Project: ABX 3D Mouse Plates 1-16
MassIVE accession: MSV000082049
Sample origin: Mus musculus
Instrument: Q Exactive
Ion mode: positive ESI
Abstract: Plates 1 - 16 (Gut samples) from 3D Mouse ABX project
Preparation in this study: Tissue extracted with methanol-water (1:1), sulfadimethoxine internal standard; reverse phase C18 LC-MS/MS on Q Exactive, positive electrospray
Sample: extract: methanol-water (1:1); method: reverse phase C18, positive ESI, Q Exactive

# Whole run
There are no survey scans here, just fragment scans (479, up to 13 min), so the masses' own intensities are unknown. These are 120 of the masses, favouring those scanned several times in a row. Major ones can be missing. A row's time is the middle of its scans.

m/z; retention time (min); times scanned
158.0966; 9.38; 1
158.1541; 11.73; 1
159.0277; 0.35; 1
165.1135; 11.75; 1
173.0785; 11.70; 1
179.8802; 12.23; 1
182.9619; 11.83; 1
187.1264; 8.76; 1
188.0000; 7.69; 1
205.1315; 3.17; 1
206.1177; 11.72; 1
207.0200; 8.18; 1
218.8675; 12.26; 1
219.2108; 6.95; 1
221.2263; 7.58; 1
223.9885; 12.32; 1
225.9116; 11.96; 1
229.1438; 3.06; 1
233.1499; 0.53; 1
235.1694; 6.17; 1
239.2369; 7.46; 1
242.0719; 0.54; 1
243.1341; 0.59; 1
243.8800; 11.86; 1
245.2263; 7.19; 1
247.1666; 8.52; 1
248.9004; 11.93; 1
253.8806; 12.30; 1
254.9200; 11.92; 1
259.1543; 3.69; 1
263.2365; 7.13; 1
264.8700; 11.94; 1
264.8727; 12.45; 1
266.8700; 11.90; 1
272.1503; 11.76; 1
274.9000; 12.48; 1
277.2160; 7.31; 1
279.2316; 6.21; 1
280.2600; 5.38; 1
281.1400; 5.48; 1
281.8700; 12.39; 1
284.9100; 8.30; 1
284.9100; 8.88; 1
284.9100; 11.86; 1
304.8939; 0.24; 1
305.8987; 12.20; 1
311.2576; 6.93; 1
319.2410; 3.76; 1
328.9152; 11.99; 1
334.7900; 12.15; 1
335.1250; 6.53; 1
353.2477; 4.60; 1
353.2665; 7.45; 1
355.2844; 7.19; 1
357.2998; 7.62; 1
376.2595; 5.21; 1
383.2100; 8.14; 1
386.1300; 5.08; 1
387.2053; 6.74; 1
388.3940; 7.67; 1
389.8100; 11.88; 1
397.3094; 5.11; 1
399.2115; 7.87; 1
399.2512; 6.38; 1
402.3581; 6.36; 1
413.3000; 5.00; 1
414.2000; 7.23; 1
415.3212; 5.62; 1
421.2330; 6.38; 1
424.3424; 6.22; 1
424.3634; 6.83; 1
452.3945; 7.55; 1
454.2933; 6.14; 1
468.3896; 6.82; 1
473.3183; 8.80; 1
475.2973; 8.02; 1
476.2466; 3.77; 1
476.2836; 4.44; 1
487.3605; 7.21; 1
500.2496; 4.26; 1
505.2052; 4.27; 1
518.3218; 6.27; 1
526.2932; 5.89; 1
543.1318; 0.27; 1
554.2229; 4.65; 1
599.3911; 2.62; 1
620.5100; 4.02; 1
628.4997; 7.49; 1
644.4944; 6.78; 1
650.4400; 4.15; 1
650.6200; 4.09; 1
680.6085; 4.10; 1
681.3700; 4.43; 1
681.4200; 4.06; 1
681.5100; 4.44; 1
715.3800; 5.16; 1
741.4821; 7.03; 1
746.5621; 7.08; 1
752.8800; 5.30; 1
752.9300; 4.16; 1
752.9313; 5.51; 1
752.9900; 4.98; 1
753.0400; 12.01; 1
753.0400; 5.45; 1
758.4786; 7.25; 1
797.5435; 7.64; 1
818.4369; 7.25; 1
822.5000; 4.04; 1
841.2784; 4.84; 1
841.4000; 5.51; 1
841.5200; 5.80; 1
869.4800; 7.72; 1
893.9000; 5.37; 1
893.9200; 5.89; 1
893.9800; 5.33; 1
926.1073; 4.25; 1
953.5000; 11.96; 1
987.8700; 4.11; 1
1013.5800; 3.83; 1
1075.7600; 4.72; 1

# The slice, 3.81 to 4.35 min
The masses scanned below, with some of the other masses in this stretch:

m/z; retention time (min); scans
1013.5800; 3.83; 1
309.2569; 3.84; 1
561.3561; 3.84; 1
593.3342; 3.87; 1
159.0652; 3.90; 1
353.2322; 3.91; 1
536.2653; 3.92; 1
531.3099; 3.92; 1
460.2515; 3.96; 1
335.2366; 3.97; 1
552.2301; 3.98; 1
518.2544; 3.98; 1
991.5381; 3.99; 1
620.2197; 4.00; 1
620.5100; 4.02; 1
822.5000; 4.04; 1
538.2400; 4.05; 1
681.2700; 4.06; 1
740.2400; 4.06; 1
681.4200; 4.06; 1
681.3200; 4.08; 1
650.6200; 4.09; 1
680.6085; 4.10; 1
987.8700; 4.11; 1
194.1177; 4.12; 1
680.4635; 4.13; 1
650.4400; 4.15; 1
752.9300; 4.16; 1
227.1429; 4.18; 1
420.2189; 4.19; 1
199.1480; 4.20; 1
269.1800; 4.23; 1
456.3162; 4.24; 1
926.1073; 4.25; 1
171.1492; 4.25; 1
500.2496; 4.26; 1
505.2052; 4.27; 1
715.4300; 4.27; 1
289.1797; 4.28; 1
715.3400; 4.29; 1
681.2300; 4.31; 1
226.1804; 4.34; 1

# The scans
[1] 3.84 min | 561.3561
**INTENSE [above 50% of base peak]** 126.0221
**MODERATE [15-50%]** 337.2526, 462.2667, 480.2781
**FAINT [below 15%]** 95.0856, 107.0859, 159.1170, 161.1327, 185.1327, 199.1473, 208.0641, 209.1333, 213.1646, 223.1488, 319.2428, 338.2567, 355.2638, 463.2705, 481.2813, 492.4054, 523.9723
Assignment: Tentative composition C28H53N2O7S+. Confidence 0.68. Class: Steroids and steroid derivatives.
Peaks:
- 126.0221 = C2H8NO3S+
- 159.1170 = C12H15+
- 161.1327 = C12H17+
- 319.2428 = C16H35N2O2S+
- 337.2526 = C16H37N2O3S+
- 462.2667 = C26H40NO4S+
- 480.2781 = C26H42NO5S+
Structure candidates for C28H49NO7S [M+NH4]+, most likely first:
- CCC1C(O)C2C3CCC(C(C)CCC(=O)NCCS(=O)(=O)O)C3(C)CC(O)C2C2(C)CCC(O)CC12 10%
- COC1(OC)CCC2(C)C(CC(O)C3C2CCC2(C)C(C(C)CCC(=O)NCCS(=O)(=O)O)CCC32)C1 (in silico) 6%
- not listed 84%

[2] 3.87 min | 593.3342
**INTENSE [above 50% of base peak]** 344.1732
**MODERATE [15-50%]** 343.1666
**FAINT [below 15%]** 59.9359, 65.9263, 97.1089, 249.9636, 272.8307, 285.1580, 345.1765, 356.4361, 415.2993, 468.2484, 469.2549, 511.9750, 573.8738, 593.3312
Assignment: Ion C33H45N4O6+, likely [M+H]+ of C33H44N4O6; structure open. Confidence 0.73. Class: Tetrapyrroles and derivatives.
Peaks:
- 343.1666 = C19H23N2O4+
- 344.1732 = C19H24N2O4+•
- 468.2484 = C26H34N3O5+
- 593.3312 = precursor
Structure candidates for C33H44N4O6 [M+H]+, most likely first:
- CCC1=C(C)C(Cc2[nH]c(C=C3N=C(CC4NC(=O)C(C)C4CC)C(C)=C3CCC(=O)O)c(CCC(=O)O)c2C)NC1=O (in silico) 16%
- not listed 84%

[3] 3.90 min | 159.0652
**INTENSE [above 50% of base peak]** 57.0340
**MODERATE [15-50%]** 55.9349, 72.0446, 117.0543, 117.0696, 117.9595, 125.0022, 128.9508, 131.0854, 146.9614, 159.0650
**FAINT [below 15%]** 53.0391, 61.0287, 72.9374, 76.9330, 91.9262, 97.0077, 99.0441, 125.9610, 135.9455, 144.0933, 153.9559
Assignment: Ion C7H11O4+, likely [M+H]+ of C7H10O4; structure open.

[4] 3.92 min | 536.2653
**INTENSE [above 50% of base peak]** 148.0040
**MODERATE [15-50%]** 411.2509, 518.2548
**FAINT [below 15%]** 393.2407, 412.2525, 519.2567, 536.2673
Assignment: [M+Na]+ of C26H43NO7S; a weak lead is CC(CCC(=O)NCCS(=O)(=O)O)C1CCC2C3C(O)CC4CC(O)CCC4(C)C3CC(=O)C12C or something close to it. Confidence 0.64. Class: Steroids and steroid derivatives.
Peaks:
- 411.2509 = C24H36NaO4+
- 518.2548 = C26H41NNaO6S+
- 536.2673 = precursor

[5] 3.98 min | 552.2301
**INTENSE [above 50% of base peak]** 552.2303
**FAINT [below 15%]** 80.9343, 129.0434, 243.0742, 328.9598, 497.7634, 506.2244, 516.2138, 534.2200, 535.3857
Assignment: Neutral losses: H2O to 534.2200, CH2O2 to 506.2244.

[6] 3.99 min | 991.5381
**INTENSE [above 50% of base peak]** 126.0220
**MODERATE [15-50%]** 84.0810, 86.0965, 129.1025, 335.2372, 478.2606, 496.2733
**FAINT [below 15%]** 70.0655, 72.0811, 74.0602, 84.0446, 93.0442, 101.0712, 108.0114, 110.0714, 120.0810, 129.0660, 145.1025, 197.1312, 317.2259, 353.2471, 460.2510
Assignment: Tentative composition C52H83N2O12S2+. This scan alone may not settle the call. Confidence 0.68.
Peaks:
- 70.0655 = C4H8N+
- 72.0811 = C4H10N+
- 84.0446 = C4H6NO+
- 84.0810 = C5H10N+
- 86.0965 = C5H12N+
- 126.0220 = C2H8NO3S+
- 129.1025 = C6H13N2O+
- 460.2510 = C26H38NO4S+
- 496.2733 = C26H42NO6S+

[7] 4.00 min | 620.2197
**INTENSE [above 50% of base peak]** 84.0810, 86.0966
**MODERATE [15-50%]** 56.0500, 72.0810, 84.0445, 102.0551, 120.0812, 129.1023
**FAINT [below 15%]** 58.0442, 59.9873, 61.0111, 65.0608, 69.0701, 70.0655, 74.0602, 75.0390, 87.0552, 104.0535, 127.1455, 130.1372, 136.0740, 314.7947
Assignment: Fragments with one fitting formula: 129.1023 C6H13N2O+, 120.0812 C8H10N+, 102.0551 C4H8NO2+, 87.0552 C3H7N2O+, 86.0966 C5H12N+, 84.0810 C5H10N+, 84.0445 C4H6NO+, 74.0602 C3H8NO+, 72.0810 C4H10N+, 70.0655 C4H8N+, 69.0701 C5H9+, 56.0500 C3H6N+. Commonly read as 120.0812 (phenylalanine immonium), 86.0966 (leucine or isoleucine immonium), 84.0810 (lysine or pipecolate immonium), though other structures fit.

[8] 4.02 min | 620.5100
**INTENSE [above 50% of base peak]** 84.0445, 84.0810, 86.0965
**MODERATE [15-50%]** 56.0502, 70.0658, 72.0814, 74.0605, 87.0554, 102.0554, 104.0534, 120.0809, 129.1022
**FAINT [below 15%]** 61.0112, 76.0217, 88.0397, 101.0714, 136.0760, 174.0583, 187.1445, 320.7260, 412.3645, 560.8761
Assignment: Fragments with one fitting formula: 129.1022 C6H13N2O+, 120.0809 C8H10N+, 102.0554 C4H8NO2+, 101.0714 C4H9N2O+, 88.0397 C3H6NO2+, 87.0554 C3H7N2O+, 86.0965 C5H12N+, 84.0810 C5H10N+, 84.0445 C4H6NO+, 74.0605 C3H8NO+, 72.0814 C4H10N+, 70.0658 C4H8N+, 56.0502 C3H6N+. Commonly read as 120.0809 (phenylalanine immonium), 86.0965 (leucine or isoleucine immonium), 84.0810 (lysine or pipecolate immonium), though other structures fit. Formula candidates: C35H66N5O4+ 0.12.

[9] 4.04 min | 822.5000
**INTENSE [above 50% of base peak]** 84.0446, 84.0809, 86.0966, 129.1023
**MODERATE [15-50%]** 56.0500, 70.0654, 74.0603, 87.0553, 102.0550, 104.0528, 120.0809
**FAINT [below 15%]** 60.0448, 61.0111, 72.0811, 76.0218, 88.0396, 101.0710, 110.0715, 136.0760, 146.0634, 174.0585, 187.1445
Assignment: Fragments with one fitting formula: 136.0760 C8H10NO+, 129.1023 C6H13N2O+, 120.0809 C8H10N+, 110.0715 C5H8N3+, 102.0550 C4H8NO2+, 101.0710 C4H9N2O+, 88.0396 C3H6NO2+, 87.0553 C3H7N2O+, 86.0966 C5H12N+, 84.0809 C5H10N+, 84.0446 C4H6NO+, 74.0603 C3H8NO+, 72.0811 C4H10N+, 70.0654 C4H8N+, 60.0448 C2H6NO+, 56.0500 C3H6N+. Commonly read as 120.0809 (phenylalanine immonium), 86.0966 (leucine or isoleucine immonium), 84.0809 (lysine or pipecolate immonium), though other structures fit.

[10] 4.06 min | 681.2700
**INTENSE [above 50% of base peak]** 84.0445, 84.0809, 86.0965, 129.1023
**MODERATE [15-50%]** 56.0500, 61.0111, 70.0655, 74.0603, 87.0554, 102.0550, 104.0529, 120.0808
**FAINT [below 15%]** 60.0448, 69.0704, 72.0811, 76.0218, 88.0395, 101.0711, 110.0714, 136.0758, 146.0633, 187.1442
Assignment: Fragments with one fitting formula: 136.0758 C8H10NO+, 129.1023 C6H13N2O+, 120.0808 C8H10N+, 110.0714 C5H8N3+, 102.0550 C4H8NO2+, 101.0711 C4H9N2O+, 88.0395 C3H6NO2+, 87.0554 C3H7N2O+, 86.0965 C5H12N+, 84.0809 C5H10N+, 84.0445 C4H6NO+, 74.0603 C3H8NO+, 72.0811 C4H10N+, 70.0655 C4H8N+, 69.0704 C5H9+, 60.0448 C2H6NO+, 56.0500 C3H6N+. Commonly read as 120.0808 (phenylalanine immonium), 86.0965 (leucine or isoleucine immonium), 84.0809 (lysine or pipecolate immonium), though other structures fit.

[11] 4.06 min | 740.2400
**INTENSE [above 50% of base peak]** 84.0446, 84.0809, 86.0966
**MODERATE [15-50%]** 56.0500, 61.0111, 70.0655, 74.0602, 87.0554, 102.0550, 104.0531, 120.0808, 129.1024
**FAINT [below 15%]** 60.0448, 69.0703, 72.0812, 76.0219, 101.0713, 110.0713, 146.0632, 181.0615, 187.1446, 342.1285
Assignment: Fragments with one fitting formula: 129.1024 C6H13N2O+, 120.0808 C8H10N+, 102.0550 C4H8NO2+, 101.0713 C4H9N2O+, 87.0554 C3H7N2O+, 86.0966 C5H12N+, 84.0809 C5H10N+, 84.0446 C4H6NO+, 74.0602 C3H8NO+, 70.0655 C4H8N+, 60.0448 C2H6NO+, 56.0500 C3H6N+. Commonly read as 120.0808 (phenylalanine immonium), 86.0966 (leucine or isoleucine immonium), 84.0809 (lysine or pipecolate immonium), though other structures fit.

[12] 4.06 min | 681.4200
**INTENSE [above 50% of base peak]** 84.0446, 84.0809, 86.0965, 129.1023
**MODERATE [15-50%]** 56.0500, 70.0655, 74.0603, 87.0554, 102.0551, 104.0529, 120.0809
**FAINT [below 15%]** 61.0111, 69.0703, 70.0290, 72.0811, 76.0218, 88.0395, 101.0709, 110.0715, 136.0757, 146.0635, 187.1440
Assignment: Fragments with one fitting formula: 136.0757 C8H10NO+, 129.1023 C6H13N2O+, 120.0809 C8H10N+, 110.0715 C5H8N3+, 102.0551 C4H8NO2+, 101.0709 C4H9N2O+, 88.0395 C3H6NO2+, 87.0554 C3H7N2O+, 86.0965 C5H12N+, 84.0809 C5H10N+, 84.0446 C4H6NO+, 74.0603 C3H8NO+, 72.0811 C4H10N+, 70.0655 C4H8N+, 70.0290 C3H4NO+, 69.0703 C5H9+, 56.0500 C3H6N+. Commonly read as 120.0809 (phenylalanine immonium), 86.0965 (leucine or isoleucine immonium), 84.0809 (lysine or pipecolate immonium), though other structures fit.

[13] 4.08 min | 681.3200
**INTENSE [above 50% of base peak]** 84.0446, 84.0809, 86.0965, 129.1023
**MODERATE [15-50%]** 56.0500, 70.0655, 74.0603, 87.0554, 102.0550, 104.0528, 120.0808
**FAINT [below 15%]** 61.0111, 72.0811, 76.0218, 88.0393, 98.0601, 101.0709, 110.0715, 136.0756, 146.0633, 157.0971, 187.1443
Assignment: Fragments with one fitting formula: 157.0971 C7H13N2O2+, 136.0756 C8H10NO+, 129.1023 C6H13N2O+, 120.0808 C8H10N+, 110.0715 C5H8N3+, 102.0550 C4H8NO2+, 101.0709 C4H9N2O+, 98.0601 C5H8NO+, 88.0393 C3H6NO2+, 87.0554 C3H7N2O+, 86.0965 C5H12N+, 84.0809 C5H10N+, 84.0446 C4H6NO+, 74.0603 C3H8NO+, 72.0811 C4H10N+, 70.0655 C4H8N+, 56.0500 C3H6N+. Commonly read as 120.0808 (phenylalanine immonium), 86.0965 (leucine or isoleucine immonium), 84.0809 (lysine or pipecolate immonium), though other structures fit. Formula candidates: C37H49N2O8S+ 0.13.

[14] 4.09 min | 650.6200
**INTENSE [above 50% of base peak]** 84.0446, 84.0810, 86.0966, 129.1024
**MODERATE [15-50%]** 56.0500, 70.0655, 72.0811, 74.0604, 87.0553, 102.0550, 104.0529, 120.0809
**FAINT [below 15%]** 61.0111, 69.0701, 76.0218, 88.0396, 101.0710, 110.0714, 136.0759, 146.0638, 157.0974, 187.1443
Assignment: Fragments with one fitting formula: 136.0759 C8H10NO+, 129.1024 C6H13N2O+, 120.0809 C8H10N+, 110.0714 C5H8N3+, 102.0550 C4H8NO2+, 101.0710 C4H9N2O+, 88.0396 C3H6NO2+, 87.0553 C3H7N2O+, 86.0966 C5H12N+, 84.0810 C5H10N+, 84.0446 C4H6NO+, 74.0604 C3H8NO+, 72.0811 C4H10N+, 70.0655 C4H8N+, 56.0500 C3H6N+. Commonly read as 120.0809 (phenylalanine immonium), 86.0966 (leucine or isoleucine immonium), 84.0810 (lysine or pipecolate immonium), though other structures fit. Formula candidates: C40H80N3O3+ 0.25.

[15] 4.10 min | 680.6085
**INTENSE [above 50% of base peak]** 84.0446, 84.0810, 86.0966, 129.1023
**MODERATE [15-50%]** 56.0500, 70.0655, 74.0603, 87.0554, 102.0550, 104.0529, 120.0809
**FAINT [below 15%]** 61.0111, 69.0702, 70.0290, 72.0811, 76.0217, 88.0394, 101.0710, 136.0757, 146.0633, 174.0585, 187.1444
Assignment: Fragments with one fitting formula: 136.0757 C8H10NO+, 129.1023 C6H13N2O+, 120.0809 C8H10N+, 102.0550 C4H8NO2+, 101.0710 C4H9N2O+, 88.0394 C3H6NO2+, 87.0554 C3H7N2O+, 86.0966 C5H12N+, 84.0810 C5H10N+, 84.0446 C4H6NO+, 74.0603 C3H8NO+, 72.0811 C4H10N+, 70.0655 C4H8N+, 70.0290 C3H4NO+, 69.0702 C5H9+, 56.0500 C3H6N+. Commonly read as 120.0809 (phenylalanine immonium), 86.0966 (leucine or isoleucine immonium), 84.0810 (lysine or pipecolate immonium), though other structures fit. Formula candidates: C44H78N3O2+ 0.13.

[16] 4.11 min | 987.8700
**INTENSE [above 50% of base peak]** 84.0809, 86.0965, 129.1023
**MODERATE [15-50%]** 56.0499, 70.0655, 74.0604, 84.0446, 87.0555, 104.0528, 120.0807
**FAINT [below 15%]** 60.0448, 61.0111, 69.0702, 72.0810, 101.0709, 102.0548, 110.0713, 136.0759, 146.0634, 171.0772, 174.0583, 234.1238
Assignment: Fragments with one fitting formula: 136.0759 C8H10NO+, 129.1023 C6H13N2O+, 120.0807 C8H10N+, 110.0713 C5H8N3+, 102.0548 C4H8NO2+, 101.0709 C4H9N2O+, 87.0555 C3H7N2O+, 86.0965 C5H12N+, 84.0809 C5H10N+, 84.0446 C4H6NO+, 74.0604 C3H8NO+, 72.0810 C4H10N+, 70.0655 C4H8N+, 60.0448 C2H6NO+, 56.0499 C3H6N+. Commonly read as 120.0807 (phenylalanine immonium), 86.0965 (leucine or isoleucine immonium), 84.0809 (lysine or pipecolate immonium), though other structures fit.

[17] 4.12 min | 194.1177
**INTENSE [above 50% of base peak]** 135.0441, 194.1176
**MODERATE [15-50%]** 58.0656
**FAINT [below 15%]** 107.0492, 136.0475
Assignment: Tentatively (4-carboxyphenyl)methyl-trimethylazanium, C[N+](C)(C)Cc1ccc(C(=O)O)cc1 (C11H16NO2, [M]+). Confidence 0.58.
Peaks:
- 58.0656 = C3H8N+
- 107.0492 = C7H7O+
- 135.0441 = C8H7O2+
- 194.1176 = precursor
Structure candidates for C11H16NO2 [M]+, most likely first:
- (4-carboxyphenyl)methyl-trimethylazanium, C[N+](C)(C)Cc1ccc(C(=O)O)cc1 58%
- (3-carboxyphenyl)methyl-trimethylazanium, C[N+](C)(C)Cc1cccc(C(=O)O)c1 6%
- not listed 36%

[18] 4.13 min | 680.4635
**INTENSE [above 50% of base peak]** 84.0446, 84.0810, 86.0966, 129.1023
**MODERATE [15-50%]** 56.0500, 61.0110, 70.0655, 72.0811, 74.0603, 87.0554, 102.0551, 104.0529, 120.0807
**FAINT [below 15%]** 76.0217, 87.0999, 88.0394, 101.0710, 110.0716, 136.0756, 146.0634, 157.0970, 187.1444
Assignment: Fragments with one fitting formula: 136.0756 C8H10NO+, 129.1023 C6H13N2O+, 120.0807 C8H10N+, 110.0716 C5H8N3+, 102.0551 C4H8NO2+, 101.0710 C4H9N2O+, 88.0394 C3H6NO2+, 87.0554 C3H7N2O+, 86.0966 C5H12N+, 84.0810 C5H10N+, 84.0446 C4H6NO+, 74.0603 C3H8NO+, 72.0811 C4H10N+, 70.0655 C4H8N+, 56.0500 C3H6N+. Commonly read as 120.0807 (phenylalanine immonium), 86.0966 (leucine or isoleucine immonium), 84.0810 (lysine or pipecolate immonium), though other structures fit. Formula candidates: C35H67N3NaO6S+ 0.11.

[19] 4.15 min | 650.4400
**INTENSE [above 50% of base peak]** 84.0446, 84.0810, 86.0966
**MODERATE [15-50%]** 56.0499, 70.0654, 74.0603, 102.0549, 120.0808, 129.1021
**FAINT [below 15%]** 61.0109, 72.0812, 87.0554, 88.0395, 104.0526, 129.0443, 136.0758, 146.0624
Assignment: Fragments with one fitting formula: 136.0758 C8H10NO+, 129.1021 C6H13N2O+, 129.0443 C8H5N2+, 120.0808 C8H10N+, 102.0549 C4H8NO2+, 88.0395 C3H6NO2+, 87.0554 C3H7N2O+, 86.0966 C5H12N+, 84.0810 C5H10N+, 84.0446 C4H6NO+, 74.0603 C3H8NO+, 72.0812 C4H10N+, 70.0654 C4H8N+, 56.0499 C3H6N+. Commonly read as 120.0808 (phenylalanine immonium), 86.0966 (leucine or isoleucine immonium), 84.0810 (lysine or pipecolate immonium), though other structures fit.

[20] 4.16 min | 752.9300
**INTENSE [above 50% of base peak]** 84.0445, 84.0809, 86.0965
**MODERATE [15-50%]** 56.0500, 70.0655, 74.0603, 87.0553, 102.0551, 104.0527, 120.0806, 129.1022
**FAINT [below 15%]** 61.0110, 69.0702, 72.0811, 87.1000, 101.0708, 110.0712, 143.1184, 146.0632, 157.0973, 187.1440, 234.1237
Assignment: Fragments with one fitting formula: 129.1022 C6H13N2O+, 120.0806 C8H10N+, 102.0551 C4H8NO2+, 87.0553 C3H7N2O+, 86.0965 C5H12N+, 84.0809 C5H10N+, 84.0445 C4H6NO+, 74.0603 C3H8NO+, 72.0811 C4H10N+, 70.0655 C4H8N+, 69.0702 C5H9+, 56.0500 C3H6N+. Commonly read as 120.0806 (phenylalanine immonium), 86.0965 (leucine or isoleucine immonium), 84.0809 (lysine or pipecolate immonium), though other structures fit.

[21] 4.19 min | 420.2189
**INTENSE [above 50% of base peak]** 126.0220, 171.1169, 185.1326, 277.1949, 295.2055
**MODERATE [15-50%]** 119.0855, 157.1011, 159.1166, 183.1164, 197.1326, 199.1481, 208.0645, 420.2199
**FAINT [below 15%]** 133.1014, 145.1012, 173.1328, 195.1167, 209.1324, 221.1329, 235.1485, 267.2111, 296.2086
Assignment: Fragments with one fitting formula: 173.1328 C13H17+, 171.1169 C13H15+, 159.1166 C12H15+, 157.1011 C12H13+, 145.1012 C11H13+, 133.1014 C10H13+, 119.0855 C9H11+. Formula candidates: C23H34NO4S+ 0.33. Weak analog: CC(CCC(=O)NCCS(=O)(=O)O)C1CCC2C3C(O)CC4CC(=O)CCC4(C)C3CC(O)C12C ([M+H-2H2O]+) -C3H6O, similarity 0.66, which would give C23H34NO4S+.

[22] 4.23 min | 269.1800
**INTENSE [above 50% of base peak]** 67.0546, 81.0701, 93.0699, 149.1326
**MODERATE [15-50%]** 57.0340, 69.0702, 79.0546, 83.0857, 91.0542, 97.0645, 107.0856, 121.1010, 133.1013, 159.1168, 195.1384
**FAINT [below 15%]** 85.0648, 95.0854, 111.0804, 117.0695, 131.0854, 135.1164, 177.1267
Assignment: Fragments with one fitting formula: 149.1326 C11H17+, 107.0856 C8H11+, 83.0857 C6H11+, 81.0701 C6H9+, 79.0546 C6H7+, 69.0702 C5H9+, 67.0546 C5H7+, 57.0340 C3H5O+.

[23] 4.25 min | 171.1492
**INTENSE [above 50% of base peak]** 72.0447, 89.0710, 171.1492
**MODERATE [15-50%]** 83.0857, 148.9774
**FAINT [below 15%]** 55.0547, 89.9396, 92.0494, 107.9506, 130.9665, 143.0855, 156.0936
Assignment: Ion C9H19N2O+, likely [M+H]+ of C9H18N2O; structure open. Confidence 0.89.
Peaks:
- 55.0547 = C4H7+
- 72.0447 = C3H6NO+
- 83.0857 = C6H11+
- 89.0710 = C3H9N2O+
- 171.1492 = precursor
Structure candidates for C9H18N2O [M+H]+, most likely first:
- 3-Cyclohexyl-1,1-dimethylurea, CN(C)C(=O)NC1CCCCC1 28%
- not listed 72%

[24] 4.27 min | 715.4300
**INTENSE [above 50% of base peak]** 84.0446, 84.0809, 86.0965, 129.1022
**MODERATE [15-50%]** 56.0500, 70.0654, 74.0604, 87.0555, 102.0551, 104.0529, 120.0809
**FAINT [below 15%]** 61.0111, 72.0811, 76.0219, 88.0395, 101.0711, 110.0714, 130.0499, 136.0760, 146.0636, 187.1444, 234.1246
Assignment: Fragments with one fitting formula: 130.0499 C5H8NO3+, 129.1022 C6H13N2O+, 120.0809 C8H10N+, 102.0551 C4H8NO2+, 101.0711 C4H9N2O+, 88.0395 C3H6NO2+, 87.0555 C3H7N2O+, 86.0965 C5H12N+, 84.0809 C5H10N+, 84.0446 C4H6NO+, 74.0604 C3H8NO+, 72.0811 C4H10N+, 70.0654 C4H8N+, 56.0500 C3H6N+. Commonly read as 120.0809 (phenylalanine immonium), 86.0965 (leucine or isoleucine immonium), 84.0809 (lysine or pipecolate immonium), though other structures fit.

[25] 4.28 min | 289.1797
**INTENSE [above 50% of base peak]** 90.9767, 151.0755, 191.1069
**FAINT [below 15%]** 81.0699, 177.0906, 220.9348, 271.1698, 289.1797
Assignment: Ion C18H25O3+, likely [M+H]+ of C18H24O3; structure open. Confidence 0.74.
Peaks:
- 81.0699 = C6H9+
- 151.0755 = C9H11O2+
- 177.0906 = C11H13O2+
- 191.1069 = C12H15O2+
- 271.1698 = C18H23O2+
- 289.1797 = precursor

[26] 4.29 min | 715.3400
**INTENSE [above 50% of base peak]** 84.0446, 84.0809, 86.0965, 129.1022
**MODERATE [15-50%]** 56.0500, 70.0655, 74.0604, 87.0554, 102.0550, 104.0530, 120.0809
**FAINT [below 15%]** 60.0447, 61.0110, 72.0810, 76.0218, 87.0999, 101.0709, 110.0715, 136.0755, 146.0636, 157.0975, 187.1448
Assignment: Fragments with one fitting formula: 129.1022 C6H13N2O+, 120.0809 C8H10N+, 110.0715 C5H8N3+, 102.0550 C4H8NO2+, 101.0709 C4H9N2O+, 87.0554 C3H7N2O+, 86.0965 C5H12N+, 84.0809 C5H10N+, 84.0446 C4H6NO+, 74.0604 C3H8NO+, 72.0810 C4H10N+, 70.0655 C4H8N+, 60.0447 C2H6NO+, 56.0500 C3H6N+. Commonly read as 120.0809 (phenylalanine immonium), 86.0965 (leucine or isoleucine immonium), 84.0809 (lysine or pipecolate immonium), though other structures fit.

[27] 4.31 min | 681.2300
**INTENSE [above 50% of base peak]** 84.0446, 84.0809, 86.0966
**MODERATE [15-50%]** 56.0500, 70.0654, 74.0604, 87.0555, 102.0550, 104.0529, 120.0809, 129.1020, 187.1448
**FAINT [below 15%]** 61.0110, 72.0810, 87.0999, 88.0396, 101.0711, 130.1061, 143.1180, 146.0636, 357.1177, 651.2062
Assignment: Fragments with one fitting formula: 120.0809 C8H10N+, 102.0550 C4H8NO2+, 88.0396 C3H6NO2+, 87.0555 C3H7N2O+, 86.0966 C5H12N+, 84.0809 C5H10N+, 84.0446 C4H6NO+, 74.0604 C3H8NO+, 72.0810 C4H10N+, 70.0654 C4H8N+, 56.0500 C3H6N+. Commonly read as 120.0809 (phenylalanine immonium), 86.0966 (leucine or isoleucine immonium), 84.0809 (lysine or pipecolate immonium), though other structures fit. Formula candidates: C26H41N4O15S+ 0.10.

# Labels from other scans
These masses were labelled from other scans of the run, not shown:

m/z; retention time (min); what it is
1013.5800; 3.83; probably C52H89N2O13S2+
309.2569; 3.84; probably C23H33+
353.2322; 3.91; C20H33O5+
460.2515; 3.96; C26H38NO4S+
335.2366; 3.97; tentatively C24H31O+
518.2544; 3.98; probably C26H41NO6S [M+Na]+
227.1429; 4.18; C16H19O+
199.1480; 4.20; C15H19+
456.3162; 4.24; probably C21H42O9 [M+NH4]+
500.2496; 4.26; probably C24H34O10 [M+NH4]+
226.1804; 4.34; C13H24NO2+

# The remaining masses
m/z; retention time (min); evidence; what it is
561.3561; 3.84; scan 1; tentatively C28H53N2O7S+
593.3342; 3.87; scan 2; probably C33H44N4O6 [M+H]+
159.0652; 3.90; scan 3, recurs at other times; probably C7H10O4 [M+H]+ (perhaps background, or a peak's tail)
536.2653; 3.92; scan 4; tentatively CC(CCC(=O)NCCS(=O)(=O)O)C1CCC2C3C(O)CC4CC(O)CCC4(C)C3CC(=O)C12C or an isomer, C26H43NO7S [M+Na]+
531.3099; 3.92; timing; probably [M+NH4]+ of the molecule that gives 536.2653 (C26H43NO7S)
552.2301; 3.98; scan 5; not assigned
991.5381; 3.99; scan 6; tentatively C52H83N2O12S2+
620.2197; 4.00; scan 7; not assigned
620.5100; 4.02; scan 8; not assigned
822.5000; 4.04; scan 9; not assigned
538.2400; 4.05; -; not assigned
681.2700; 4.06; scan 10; not assigned
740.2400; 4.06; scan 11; not assigned
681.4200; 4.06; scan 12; not assigned
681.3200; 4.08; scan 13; not assigned
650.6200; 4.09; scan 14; not assigned
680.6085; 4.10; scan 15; not assigned
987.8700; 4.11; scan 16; not assigned
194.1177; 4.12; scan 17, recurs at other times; tentatively (4-carboxyphenyl)methyl-trimethylazanium, C11H16NO2 [M]+, usually a lab contaminant (perhaps background, or a peak's tail)
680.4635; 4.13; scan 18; not assigned
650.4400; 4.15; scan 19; not assigned
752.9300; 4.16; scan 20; not assigned
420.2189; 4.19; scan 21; not assigned
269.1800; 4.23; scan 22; not assigned
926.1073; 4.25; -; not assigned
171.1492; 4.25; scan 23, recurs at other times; probably C9H18N2O [M+H]+ (perhaps background, or a peak's tail)
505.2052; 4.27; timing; probably [M+Na]+ of the molecule that gives 500.2496 (C24H34O10)
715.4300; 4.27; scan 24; not assigned
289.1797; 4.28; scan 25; probably C18H24O3 [M+H]+
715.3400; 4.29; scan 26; not assigned
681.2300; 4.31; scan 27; not assigned

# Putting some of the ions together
- At 3.92 min, 2 masses probably come from one molecule, tentatively CC(CCC(=O)NCCS(=O)(=O)O)C1CCC2C3C(O)CC4CC(O)CCC4(C)C3CC(=O)C12C or an isomer (C26H43NO7S): 536.2653 [M+Na]+ and 531.3099 [M+NH4]+.
- At 4.26 min, 2 masses probably come from one molecule, C24H34O10: 500.2496 [M+NH4]+ and 505.2052 [M+Na]+.